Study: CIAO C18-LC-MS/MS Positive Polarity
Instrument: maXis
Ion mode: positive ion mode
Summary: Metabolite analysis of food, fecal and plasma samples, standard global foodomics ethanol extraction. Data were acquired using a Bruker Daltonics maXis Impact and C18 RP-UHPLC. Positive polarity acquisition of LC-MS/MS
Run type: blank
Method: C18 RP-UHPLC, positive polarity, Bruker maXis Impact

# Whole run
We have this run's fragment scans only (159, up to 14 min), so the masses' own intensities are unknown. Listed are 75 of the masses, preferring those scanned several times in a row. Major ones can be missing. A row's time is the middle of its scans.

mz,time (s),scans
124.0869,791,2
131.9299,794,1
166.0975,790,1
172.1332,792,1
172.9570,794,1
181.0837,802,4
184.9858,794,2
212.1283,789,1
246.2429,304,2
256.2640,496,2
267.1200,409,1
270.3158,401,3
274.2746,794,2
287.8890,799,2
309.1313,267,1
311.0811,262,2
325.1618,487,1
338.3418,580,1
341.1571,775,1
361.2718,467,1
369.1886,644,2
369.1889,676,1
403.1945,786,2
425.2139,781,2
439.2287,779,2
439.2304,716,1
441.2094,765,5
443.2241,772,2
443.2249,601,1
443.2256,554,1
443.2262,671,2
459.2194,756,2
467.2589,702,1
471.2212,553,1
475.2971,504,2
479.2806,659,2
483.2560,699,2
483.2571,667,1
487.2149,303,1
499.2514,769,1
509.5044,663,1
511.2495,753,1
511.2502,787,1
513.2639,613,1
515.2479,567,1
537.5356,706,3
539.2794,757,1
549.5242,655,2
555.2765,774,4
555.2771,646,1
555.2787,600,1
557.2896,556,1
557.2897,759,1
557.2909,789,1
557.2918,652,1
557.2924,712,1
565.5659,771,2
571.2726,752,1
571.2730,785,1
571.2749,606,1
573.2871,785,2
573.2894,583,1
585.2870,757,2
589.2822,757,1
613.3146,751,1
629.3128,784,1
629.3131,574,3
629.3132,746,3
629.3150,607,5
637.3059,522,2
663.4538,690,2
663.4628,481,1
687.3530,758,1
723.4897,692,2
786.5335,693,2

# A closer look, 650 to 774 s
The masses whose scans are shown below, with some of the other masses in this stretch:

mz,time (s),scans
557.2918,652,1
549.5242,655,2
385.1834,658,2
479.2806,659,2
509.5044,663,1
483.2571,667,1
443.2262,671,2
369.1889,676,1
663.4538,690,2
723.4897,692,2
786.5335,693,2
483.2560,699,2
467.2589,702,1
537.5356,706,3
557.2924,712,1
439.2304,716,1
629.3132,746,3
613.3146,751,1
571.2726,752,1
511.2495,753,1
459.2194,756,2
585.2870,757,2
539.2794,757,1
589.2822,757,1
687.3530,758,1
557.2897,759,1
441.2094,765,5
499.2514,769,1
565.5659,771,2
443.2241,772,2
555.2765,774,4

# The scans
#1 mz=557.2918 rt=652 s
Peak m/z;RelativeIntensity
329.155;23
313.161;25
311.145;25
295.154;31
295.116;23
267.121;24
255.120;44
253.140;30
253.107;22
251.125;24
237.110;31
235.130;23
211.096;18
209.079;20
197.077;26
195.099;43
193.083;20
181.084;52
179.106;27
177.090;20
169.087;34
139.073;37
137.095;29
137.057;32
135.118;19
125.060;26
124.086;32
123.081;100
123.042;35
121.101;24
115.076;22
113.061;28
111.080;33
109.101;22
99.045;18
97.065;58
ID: Tentative formulas, best first: C26H46NaO11+ 0.12. Small ions: 135.118 C10H15+, 121.101 C9H13+, 115.076 C6H11O2+, 113.061 C6H9O2+, 109.101 C8H13+, 99.045 C5H7O2+.

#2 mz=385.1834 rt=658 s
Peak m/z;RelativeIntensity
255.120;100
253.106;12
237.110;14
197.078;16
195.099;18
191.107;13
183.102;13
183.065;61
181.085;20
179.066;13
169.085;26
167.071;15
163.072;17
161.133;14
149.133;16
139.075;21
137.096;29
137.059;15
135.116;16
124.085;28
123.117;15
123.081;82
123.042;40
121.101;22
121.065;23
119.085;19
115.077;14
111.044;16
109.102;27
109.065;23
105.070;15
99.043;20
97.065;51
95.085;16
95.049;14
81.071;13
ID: Tentative formulas, best first: C17H30NaO8+ 0.16. Small ions: 161.133 C12H17+, 149.133 C11H17+, 123.117 C9H15+, 121.101 C9H13+, 109.102 C8H13+, 105.070 C8H9+, 95.085 C7H11+.

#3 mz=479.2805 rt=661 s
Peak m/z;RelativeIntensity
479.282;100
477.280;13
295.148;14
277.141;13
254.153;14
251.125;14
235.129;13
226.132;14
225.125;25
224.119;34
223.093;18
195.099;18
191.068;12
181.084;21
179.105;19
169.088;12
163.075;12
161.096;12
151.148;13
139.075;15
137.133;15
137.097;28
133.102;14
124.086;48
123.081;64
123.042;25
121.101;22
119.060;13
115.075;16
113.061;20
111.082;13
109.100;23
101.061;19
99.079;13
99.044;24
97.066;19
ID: Small ions: 151.148 C11H19+, 137.133 C10H17+, 133.102 C10H13+, 121.101 C9H13+, 97.066 C6H9O+.

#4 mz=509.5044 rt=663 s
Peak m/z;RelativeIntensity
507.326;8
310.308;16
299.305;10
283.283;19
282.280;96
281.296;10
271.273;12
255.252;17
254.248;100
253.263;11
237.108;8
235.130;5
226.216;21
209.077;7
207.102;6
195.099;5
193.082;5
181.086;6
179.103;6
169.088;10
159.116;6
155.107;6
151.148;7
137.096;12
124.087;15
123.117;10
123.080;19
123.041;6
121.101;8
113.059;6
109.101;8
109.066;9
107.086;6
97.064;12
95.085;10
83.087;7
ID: Tentative formulas, best first: C32H65N2O2+ 0.40. Small ions: 155.107 C9H15O2+, 151.148 C11H19+, 123.117 C9H15+, 121.101 C9H13+, 109.101 C8H13+, 109.066 C7H9O+, 107.086 C8H11+.

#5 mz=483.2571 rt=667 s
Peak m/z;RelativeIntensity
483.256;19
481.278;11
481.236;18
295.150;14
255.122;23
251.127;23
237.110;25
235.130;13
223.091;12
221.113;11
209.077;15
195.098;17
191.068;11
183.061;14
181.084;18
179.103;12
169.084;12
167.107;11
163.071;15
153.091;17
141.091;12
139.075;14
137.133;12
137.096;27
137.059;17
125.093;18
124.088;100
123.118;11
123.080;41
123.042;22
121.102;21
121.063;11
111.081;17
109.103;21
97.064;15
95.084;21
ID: Tentative formulas, best first: C23H40NaO9+ 0.12. Small ions: 137.133 C10H17+, 121.102 C9H13+, 111.081 C7H11O+.

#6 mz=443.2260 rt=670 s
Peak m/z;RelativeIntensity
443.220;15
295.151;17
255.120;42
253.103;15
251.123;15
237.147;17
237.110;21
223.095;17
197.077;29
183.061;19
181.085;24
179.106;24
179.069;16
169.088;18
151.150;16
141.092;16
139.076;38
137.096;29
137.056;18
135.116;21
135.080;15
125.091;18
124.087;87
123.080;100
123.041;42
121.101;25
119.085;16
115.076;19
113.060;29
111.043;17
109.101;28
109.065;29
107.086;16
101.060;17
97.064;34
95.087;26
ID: Ion formula probably C20H36NaO9+. This scan alone may not settle the call.
Assigned peaks:
443.220 = C20H36NaO9+ precursor
253.103 = C11H18NaO5+
179.106 = C11H15O2+
141.092 = C8H13O2+
139.076 = C8H11O2+
135.116 = C10H15+
135.080 = C9H11O+
121.101 = C9H13+
119.085 = C9H11+
115.076 = C6H11O2+
113.060 = C6H9O2+
111.043 = C6H7O2+
109.101 = C8H13+
109.065 = C7H9O+
107.086 = C8H11+
101.060 = C5H9O2+
97.064 = C6H9O+

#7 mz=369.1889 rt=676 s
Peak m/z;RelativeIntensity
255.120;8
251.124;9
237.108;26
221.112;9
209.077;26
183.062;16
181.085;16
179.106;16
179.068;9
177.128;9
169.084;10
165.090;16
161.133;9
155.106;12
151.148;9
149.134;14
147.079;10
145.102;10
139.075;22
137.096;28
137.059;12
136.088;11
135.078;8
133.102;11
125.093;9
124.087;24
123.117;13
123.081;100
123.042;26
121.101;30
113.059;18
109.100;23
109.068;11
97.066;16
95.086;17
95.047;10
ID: Ion formula probably C17H30NaO7+. Another ion of the same compound would help confirm this.
Assigned peaks:
251.124 = C12H20NaO4+
179.106 = C11H15O2+
177.128 = C12H17O+
169.084 = C7H14NaO3+
165.090 = C10H13O2+
161.133 = C12H17+
155.106 = C9H15O2+
151.148 = C11H19+
147.079 = C10H11O+
145.102 = C11H13+
139.075 = C8H11O2+
136.088 = C9H12O+•
135.078 = C7H12NaO+
133.102 = C10H13+
125.093 = C6H14NaO+
123.117 = C9H15+
121.101 = C9H13+
113.059 = C6H9O2+
109.100 = C8H13+
97.066 = C6H9O+
95.086 = C7H11+
95.047 = C4H8NaO+

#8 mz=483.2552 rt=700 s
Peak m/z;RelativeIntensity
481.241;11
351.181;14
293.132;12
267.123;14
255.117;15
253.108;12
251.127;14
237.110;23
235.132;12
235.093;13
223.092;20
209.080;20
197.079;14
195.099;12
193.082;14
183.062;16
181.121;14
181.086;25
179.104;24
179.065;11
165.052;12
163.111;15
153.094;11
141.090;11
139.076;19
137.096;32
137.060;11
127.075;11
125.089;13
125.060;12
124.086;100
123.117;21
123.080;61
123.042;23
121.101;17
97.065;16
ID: Small ions: 123.117 C9H15+, 121.101 C9H13+.

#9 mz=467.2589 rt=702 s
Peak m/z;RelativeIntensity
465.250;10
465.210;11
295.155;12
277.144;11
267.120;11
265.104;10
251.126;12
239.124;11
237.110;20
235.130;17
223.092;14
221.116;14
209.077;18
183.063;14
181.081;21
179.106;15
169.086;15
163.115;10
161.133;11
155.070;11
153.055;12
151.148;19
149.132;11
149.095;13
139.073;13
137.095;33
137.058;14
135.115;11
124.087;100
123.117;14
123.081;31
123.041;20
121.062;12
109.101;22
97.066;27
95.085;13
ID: Small ions: 161.133 C12H17+, 151.148 C11H19+, 123.117 C9H15+, 109.101 C8H13+, 97.066 C6H9O+, 95.085 C7H11+.

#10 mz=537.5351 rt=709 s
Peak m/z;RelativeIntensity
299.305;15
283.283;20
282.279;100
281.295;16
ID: [M+H]+ of C34H68N2O2; a weak lead is N-[2-(hexadecanoylamino)ethyl]hexadecanamide, CCCCCCCCCCCCCCCC(=O)NCCNC(=O)CCCCCCCCCCCCCCC or something close to it.
Assigned peaks:
299.305 = C18H39N2O+
282.279 = C18H36NO+
281.295 = C18H37N2+

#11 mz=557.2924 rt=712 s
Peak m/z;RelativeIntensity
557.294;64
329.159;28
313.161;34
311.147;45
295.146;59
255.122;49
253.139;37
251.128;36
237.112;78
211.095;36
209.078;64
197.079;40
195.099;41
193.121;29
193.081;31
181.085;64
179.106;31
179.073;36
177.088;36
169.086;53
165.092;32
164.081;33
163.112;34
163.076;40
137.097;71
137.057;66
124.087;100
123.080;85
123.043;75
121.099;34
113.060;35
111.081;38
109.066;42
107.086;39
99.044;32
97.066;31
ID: Small ions: 111.081 C7H11O+, 107.086 C8H11+, 97.066 C6H9O+.

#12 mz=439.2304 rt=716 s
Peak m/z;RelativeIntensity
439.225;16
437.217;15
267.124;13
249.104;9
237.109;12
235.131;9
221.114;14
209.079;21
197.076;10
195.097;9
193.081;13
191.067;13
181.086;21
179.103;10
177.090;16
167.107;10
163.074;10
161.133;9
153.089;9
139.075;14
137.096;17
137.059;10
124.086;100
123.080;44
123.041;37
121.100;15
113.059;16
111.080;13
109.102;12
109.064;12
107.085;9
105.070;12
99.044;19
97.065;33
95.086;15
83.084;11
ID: Tentative formulas, best first: C21H36NaO8+ 0.10. Small ions: 161.133 C12H17+, 124.086 C6H10N3+, 109.102 C8H13+, 107.085 C8H11+, 105.070 C8H9+, 95.086 C7H11+.

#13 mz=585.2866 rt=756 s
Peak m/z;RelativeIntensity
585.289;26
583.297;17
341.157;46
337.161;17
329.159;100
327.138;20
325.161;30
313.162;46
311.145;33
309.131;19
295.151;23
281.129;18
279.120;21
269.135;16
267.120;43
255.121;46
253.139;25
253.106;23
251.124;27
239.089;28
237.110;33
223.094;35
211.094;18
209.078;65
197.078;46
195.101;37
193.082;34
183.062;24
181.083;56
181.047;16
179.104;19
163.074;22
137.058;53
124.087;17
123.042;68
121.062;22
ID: Tentative formulas, best first: C27H46NaO12+ 0.12.

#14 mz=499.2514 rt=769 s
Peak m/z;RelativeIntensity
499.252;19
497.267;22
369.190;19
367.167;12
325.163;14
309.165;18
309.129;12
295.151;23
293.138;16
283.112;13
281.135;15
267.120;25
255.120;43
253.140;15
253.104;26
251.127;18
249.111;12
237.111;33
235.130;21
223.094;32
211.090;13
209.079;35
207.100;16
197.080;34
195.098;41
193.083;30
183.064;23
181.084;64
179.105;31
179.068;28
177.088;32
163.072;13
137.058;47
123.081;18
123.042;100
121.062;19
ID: Tentative formulas, best first: C23H40NaO10+ 0.15.

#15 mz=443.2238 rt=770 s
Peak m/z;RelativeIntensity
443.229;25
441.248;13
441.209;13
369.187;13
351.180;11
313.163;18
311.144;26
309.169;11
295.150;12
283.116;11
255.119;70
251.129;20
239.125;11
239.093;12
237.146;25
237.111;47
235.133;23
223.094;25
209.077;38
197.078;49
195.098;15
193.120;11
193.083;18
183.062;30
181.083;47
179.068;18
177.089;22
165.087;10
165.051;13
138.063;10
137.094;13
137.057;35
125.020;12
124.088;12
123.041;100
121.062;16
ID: Ion formula probably C20H36NaO9+. Another ion of the same compound would help confirm this.
Assigned peaks:
443.229 = C20H36NaO9+ precursor
369.187 = C17H30NaO7+ (C3H6O2 lost)
311.144 = C14H24NaO6+
309.169 = C17H25O5+
283.116 = C12H20NaO6+
239.125 = C11H20NaO4+
239.093 = C12H15O5+
237.146 = C12H22NaO3+
193.120 = C10H18NaO2+
165.087 = C8H14NaO2+
125.020 = C4H6NaO3+
121.062 = C6H10NaO+

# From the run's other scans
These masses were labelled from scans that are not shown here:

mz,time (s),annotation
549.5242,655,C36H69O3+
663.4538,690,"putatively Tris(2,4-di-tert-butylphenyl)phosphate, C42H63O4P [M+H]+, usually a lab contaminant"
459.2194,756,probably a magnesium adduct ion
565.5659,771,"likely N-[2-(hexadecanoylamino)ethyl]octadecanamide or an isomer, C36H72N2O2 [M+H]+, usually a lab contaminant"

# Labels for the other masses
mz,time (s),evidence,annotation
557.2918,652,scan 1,unknown
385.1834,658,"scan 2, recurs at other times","unknown (perhaps background, or a peak's tail)"
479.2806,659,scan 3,unknown
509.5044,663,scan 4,unknown
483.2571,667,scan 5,unknown
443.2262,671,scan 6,tentatively C20H36NaO9+
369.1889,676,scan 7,tentatively C17H30NaO7+
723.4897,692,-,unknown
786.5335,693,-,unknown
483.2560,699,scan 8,unknown
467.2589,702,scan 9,unknown
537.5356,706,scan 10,"tentatively N-[2-(hexadecanoylamino)ethyl]hexadecanamide or an isomer, C34H68N2O2 [M+H]+, usually a lab contaminant"
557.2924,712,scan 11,unknown
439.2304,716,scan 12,unknown
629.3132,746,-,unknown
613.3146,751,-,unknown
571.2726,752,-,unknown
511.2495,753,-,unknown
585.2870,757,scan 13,unknown
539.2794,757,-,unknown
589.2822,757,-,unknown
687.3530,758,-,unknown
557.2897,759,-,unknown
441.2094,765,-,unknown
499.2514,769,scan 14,unknown
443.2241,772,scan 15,tentatively C20H36NaO9+
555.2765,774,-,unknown